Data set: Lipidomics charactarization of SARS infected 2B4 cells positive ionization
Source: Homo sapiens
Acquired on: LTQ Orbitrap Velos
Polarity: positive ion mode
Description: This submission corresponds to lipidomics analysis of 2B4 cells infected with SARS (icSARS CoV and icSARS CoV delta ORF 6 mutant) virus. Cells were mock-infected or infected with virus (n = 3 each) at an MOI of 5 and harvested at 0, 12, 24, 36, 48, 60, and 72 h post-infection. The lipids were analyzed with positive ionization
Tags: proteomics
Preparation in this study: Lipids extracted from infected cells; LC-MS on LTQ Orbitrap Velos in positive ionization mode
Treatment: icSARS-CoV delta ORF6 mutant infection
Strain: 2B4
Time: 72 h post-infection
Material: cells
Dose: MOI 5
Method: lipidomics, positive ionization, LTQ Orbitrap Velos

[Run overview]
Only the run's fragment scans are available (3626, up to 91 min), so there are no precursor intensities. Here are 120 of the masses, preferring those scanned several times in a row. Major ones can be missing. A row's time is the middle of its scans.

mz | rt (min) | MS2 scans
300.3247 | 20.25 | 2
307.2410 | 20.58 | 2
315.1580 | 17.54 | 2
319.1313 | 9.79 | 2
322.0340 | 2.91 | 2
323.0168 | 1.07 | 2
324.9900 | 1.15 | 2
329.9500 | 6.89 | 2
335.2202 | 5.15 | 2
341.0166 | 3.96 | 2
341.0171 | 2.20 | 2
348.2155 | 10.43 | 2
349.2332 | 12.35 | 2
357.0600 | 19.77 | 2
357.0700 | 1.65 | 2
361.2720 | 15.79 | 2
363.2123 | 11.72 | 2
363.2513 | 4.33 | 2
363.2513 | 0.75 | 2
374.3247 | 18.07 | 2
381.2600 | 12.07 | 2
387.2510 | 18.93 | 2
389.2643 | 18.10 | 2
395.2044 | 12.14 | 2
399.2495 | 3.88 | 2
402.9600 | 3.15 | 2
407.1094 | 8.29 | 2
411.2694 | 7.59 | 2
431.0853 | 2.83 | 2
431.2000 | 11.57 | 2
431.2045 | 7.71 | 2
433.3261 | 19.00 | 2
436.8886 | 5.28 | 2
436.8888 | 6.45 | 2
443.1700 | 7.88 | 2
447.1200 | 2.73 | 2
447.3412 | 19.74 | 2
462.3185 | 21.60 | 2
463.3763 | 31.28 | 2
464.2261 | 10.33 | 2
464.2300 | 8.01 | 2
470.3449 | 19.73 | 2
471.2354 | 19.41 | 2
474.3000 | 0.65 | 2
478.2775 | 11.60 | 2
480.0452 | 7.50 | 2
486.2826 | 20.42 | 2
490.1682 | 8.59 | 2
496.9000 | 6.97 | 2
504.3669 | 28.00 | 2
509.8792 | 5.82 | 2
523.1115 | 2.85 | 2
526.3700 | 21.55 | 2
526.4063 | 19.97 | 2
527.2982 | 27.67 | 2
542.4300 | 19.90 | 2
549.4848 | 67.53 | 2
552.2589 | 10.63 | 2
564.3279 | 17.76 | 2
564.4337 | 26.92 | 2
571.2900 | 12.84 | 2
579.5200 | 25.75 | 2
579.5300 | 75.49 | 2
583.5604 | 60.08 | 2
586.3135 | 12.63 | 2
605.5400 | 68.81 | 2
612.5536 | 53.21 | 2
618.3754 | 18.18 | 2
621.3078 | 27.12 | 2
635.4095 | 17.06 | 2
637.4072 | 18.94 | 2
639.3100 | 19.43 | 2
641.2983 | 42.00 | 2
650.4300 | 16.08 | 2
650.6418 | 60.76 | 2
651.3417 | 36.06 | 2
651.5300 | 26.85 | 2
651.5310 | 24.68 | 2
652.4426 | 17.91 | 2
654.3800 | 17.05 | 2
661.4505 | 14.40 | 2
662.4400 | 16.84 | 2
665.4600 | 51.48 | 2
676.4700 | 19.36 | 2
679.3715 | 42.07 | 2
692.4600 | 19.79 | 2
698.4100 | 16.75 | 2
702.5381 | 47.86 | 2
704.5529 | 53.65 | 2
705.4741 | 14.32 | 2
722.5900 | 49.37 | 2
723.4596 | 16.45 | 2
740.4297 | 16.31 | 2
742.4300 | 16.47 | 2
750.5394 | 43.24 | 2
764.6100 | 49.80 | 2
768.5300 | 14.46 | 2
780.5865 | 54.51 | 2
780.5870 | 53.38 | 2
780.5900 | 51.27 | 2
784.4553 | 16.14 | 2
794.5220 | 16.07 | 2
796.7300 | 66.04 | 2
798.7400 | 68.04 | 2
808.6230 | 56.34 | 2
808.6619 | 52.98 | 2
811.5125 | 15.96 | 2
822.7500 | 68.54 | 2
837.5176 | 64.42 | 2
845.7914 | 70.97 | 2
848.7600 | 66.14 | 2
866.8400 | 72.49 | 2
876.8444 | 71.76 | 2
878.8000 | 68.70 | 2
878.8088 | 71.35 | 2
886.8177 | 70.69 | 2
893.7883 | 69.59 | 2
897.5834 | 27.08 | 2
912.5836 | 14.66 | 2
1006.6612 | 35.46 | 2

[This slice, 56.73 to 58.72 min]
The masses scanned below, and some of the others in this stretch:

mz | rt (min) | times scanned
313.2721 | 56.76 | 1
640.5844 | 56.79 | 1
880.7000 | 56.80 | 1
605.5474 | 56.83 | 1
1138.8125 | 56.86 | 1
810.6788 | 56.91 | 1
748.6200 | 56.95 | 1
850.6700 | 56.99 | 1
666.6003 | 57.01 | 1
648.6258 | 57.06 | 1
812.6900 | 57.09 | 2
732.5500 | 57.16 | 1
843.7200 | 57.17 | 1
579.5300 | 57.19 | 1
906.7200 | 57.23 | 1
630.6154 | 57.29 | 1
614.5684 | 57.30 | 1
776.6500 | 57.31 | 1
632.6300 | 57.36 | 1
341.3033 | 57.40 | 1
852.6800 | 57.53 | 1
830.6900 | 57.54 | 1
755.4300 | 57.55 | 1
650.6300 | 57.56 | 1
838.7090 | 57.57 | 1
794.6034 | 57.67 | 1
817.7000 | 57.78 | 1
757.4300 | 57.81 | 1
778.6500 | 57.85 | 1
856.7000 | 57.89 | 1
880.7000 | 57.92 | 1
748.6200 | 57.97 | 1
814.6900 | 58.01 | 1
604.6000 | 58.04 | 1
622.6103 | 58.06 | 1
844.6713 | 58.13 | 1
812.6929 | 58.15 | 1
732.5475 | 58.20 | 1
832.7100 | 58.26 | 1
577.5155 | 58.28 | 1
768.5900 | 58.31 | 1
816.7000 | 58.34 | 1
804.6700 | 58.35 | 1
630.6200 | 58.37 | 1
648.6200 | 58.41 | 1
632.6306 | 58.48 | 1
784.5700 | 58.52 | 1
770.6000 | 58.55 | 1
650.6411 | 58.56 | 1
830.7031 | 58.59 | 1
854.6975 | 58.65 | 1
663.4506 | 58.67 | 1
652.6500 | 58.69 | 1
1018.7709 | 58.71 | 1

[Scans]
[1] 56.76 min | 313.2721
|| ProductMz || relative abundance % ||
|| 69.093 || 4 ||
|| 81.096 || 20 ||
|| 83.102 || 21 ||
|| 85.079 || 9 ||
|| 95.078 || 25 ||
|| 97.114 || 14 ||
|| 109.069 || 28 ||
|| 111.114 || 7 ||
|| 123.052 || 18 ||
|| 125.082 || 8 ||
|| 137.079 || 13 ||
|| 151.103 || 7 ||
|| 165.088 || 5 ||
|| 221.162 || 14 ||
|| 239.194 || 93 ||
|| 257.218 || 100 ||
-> Tentative composition C19H37O3+. This scan alone may not settle the call. Some main peaks are unassigned, so the spectrum may be mixed.

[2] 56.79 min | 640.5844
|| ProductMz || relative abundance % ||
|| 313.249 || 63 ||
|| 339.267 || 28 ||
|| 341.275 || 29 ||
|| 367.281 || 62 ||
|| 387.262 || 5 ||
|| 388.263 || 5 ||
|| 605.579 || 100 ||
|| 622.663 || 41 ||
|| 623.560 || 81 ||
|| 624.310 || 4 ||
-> Tentative composition C39H78NO5+.

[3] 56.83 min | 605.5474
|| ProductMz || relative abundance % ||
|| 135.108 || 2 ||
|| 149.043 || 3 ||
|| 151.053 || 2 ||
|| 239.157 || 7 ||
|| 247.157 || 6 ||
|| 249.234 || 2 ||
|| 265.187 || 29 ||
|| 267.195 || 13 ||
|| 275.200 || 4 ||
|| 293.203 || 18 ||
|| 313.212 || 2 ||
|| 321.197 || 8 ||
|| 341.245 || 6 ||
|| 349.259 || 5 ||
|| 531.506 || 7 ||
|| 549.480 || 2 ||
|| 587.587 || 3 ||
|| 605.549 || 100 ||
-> The ion is C39H73O4+. This scan alone may not settle the call.

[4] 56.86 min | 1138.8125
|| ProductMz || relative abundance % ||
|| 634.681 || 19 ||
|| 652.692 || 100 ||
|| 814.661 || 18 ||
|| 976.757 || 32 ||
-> Tentative composition C60H116NO18+. This scan alone may not settle the call. Estimated probability 0.70.
Assigned peaks:
- 976.757 C58H104O11+•
- 652.692 C43H90NO2+

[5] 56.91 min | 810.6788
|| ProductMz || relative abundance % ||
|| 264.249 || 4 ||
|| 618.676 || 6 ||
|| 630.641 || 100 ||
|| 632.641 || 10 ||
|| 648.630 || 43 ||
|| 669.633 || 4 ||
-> Tentative composition C48H92NO8+. This scan alone may not settle the call.

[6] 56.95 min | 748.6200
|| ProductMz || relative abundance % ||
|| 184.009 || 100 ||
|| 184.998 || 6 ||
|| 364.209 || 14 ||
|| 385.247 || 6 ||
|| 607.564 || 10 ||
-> Tentative composition C42H87NO7P+. This scan alone may not settle the call.

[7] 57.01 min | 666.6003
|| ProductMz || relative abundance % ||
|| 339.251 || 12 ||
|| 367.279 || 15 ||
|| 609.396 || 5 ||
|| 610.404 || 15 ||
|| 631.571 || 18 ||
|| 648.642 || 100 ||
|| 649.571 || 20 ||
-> Tentative composition C41H80NO5+. Some main peaks are unassigned, so the spectrum may be mixed.

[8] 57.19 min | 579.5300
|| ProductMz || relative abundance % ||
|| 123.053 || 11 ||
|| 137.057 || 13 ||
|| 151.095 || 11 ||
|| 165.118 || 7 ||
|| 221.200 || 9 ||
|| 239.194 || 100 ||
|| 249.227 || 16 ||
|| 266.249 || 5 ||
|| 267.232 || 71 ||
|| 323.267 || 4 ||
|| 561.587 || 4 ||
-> Tentative composition C37H71O4+. This scan alone may not settle the call.

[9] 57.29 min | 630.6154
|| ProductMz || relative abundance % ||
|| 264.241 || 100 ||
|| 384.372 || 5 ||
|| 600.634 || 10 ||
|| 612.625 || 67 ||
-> Tentative composition C42H80NO2+. This scan alone may not settle the call. Some main peaks are unassigned, so the spectrum may be mixed.

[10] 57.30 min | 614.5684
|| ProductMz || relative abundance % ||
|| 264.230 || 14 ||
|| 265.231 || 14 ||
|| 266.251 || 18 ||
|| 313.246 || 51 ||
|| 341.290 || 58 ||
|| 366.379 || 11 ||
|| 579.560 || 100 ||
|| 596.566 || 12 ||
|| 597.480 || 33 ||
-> Tentative composition C37H76NO5+.

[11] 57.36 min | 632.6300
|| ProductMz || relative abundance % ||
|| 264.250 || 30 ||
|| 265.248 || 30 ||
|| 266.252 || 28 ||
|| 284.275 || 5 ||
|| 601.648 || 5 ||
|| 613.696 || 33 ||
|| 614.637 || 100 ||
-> Tentative composition C42H82NO2+. This scan alone may not settle the call. Some main peaks are unassigned, so the spectrum may be mixed.

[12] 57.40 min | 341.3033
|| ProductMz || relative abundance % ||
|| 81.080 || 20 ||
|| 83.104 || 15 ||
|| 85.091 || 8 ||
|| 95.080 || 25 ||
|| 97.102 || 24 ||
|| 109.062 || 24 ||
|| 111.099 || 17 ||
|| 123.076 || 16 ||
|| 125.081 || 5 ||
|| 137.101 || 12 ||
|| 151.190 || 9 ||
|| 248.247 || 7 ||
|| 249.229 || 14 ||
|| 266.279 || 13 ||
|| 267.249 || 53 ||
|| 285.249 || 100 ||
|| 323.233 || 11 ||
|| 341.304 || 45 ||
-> Tentative composition C21H41O3+. This scan alone may not settle the call. Some main peaks are unassigned, so the spectrum may be mixed.

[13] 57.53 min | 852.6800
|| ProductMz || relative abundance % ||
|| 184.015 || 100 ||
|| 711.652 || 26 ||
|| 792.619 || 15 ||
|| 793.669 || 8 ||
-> Likely the lipid PC O-42:4 (C50H94NO7P, [M+H]+). This scan alone may not settle the call. Estimated probability 0.81.
Assigned peaks:
- 184.015 C7H7NO3P+

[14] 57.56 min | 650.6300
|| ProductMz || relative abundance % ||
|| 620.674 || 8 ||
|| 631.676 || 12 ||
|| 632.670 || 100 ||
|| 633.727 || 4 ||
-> Likely inorganic or metal-containing ion. Estimated probability 0.80.

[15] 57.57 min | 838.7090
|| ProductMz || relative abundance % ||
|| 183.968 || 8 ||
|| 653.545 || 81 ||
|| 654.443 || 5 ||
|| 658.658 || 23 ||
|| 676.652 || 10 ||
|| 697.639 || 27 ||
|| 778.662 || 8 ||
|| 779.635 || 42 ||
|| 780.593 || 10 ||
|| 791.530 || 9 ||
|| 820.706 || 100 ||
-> Tentative composition C50H96NO8+.

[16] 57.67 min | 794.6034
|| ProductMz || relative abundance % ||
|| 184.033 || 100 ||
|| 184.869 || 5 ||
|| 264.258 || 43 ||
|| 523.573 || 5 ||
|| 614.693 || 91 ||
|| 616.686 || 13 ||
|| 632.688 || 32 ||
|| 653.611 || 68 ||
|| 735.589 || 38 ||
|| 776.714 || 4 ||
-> Tentative composition C46H85NO7P+. This scan alone may not settle the call. Some main peaks are unassigned, so the spectrum may be mixed.

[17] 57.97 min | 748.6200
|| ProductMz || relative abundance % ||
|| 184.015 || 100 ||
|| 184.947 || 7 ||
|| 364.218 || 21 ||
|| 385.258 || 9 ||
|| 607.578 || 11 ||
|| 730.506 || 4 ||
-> Candidate ion formulas, none certain: C49H82NO4+ 0.61. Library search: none.

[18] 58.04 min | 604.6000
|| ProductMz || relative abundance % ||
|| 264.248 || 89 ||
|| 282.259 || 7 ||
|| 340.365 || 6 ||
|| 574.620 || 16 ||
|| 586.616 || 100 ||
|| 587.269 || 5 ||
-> Tentative composition C40H78NO2+. This scan alone may not settle the call. Some main peaks are unassigned, so the spectrum may be mixed.

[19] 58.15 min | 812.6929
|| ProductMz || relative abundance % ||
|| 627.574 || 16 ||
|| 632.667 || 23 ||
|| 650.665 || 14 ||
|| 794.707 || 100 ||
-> Tentative composition C48H94NO8+. Some main peaks are unassigned, so the spectrum may be mixed.

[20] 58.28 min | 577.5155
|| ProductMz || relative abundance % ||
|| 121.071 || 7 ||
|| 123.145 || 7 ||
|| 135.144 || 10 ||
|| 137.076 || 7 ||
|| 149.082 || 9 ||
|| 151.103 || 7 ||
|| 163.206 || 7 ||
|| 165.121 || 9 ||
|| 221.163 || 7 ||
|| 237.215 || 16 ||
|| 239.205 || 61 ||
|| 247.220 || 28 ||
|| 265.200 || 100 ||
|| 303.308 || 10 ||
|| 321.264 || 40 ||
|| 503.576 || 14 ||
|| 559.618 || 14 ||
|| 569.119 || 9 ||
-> The ion is C37H69O4+. This scan alone may not settle the call.

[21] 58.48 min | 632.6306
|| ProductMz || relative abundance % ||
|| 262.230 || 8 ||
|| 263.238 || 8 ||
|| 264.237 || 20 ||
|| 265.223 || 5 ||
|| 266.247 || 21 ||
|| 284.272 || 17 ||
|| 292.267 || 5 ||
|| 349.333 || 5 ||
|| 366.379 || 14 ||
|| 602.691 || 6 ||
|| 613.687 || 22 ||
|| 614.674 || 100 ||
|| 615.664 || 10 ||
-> Tentative composition C42H82NO2+. This scan alone may not settle the call.

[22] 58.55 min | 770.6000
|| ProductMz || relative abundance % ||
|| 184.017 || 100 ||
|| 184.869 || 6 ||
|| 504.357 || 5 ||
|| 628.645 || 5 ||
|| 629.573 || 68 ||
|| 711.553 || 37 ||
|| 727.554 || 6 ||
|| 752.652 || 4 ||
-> Tentative composition C44H85NO7P+. This scan alone may not settle the call. Estimated probability 0.60.
Assigned peaks:
- 711.553 C41H78NO6P+•
- 629.573 C41H75NO3+•

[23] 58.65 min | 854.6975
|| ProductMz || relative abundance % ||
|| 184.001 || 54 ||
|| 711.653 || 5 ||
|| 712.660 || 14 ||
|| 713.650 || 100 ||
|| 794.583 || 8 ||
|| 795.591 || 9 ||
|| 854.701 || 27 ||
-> Tentative composition C50H97NO7P+. This scan alone may not settle the call.

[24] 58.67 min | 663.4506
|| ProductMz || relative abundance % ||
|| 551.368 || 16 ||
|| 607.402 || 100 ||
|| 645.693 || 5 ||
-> The ion is C42H64O4P+. This scan alone may not settle the call.

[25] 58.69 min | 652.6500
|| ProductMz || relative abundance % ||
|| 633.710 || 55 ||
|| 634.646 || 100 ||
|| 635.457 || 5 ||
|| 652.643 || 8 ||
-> Tentative composition C42H84NO3+. What was isolated is the M+2 isotope of that ion.

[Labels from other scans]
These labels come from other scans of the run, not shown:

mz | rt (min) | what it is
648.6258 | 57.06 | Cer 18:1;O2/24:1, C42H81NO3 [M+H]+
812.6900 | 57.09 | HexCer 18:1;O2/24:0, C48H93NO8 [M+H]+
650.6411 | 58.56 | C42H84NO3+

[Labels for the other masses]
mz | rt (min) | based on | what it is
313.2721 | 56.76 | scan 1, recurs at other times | tentatively C19H37O3+ (the spectrum may be mixed) (perhaps background, or a peak's tail)
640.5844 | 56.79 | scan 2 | tentatively C39H78NO5+
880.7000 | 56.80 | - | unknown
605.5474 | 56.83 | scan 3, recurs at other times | probably C39H73O4+ (perhaps background, or a peak's tail)
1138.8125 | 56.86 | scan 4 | tentatively C60H116NO18+
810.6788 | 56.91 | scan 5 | tentatively C48H92NO8+
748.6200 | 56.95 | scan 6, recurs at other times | tentatively C42H87NO7P+ (perhaps background, or a peak's tail)
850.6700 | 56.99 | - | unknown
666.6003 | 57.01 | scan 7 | tentatively C41H80NO5+ (the spectrum may be mixed)
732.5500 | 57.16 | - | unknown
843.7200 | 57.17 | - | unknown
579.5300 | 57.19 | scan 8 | tentatively C37H71O4+
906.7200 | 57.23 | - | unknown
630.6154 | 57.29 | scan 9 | tentatively C42H80NO2+ (the spectrum may be mixed)
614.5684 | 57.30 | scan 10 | tentatively C37H76NO5+
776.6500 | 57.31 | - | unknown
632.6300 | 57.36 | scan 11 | tentatively C42H82NO2+ (the spectrum may be mixed)
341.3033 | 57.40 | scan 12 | tentatively C21H41O3+ (the spectrum may be mixed)
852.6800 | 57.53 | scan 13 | likely PC O-42:4, C50H94NO7P [M+H]+
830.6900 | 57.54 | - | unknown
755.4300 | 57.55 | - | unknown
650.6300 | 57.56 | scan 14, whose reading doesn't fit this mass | unknown
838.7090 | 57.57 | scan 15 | tentatively C50H96NO8+
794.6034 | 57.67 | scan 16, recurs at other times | tentatively C46H85NO7P+ (the spectrum may be mixed) (perhaps background, or a peak's tail)
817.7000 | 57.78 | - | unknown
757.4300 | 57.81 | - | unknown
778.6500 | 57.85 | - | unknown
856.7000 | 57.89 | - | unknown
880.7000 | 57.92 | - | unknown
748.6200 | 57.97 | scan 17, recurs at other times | unknown (perhaps background, or a peak's tail)
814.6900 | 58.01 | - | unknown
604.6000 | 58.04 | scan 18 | tentatively C40H78NO2+ (the spectrum may be mixed)
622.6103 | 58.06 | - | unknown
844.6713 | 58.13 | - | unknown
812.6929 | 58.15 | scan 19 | tentatively C48H94NO8+ (the spectrum may be mixed)
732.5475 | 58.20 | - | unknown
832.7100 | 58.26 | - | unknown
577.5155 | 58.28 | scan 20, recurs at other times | probably C37H69O4+ (perhaps background, or a peak's tail)
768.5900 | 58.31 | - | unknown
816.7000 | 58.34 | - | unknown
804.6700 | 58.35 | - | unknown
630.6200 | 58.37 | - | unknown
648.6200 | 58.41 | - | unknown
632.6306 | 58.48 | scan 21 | tentatively C42H82NO2+
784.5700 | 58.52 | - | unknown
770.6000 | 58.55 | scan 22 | tentatively C44H85NO7P+
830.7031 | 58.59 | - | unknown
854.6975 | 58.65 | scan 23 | tentatively C50H97NO7P+
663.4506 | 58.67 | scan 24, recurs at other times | probably C42H64O4P+ (perhaps background, or a peak's tail)
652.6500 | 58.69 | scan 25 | perhaps an isotope peak of C42H84NO3+
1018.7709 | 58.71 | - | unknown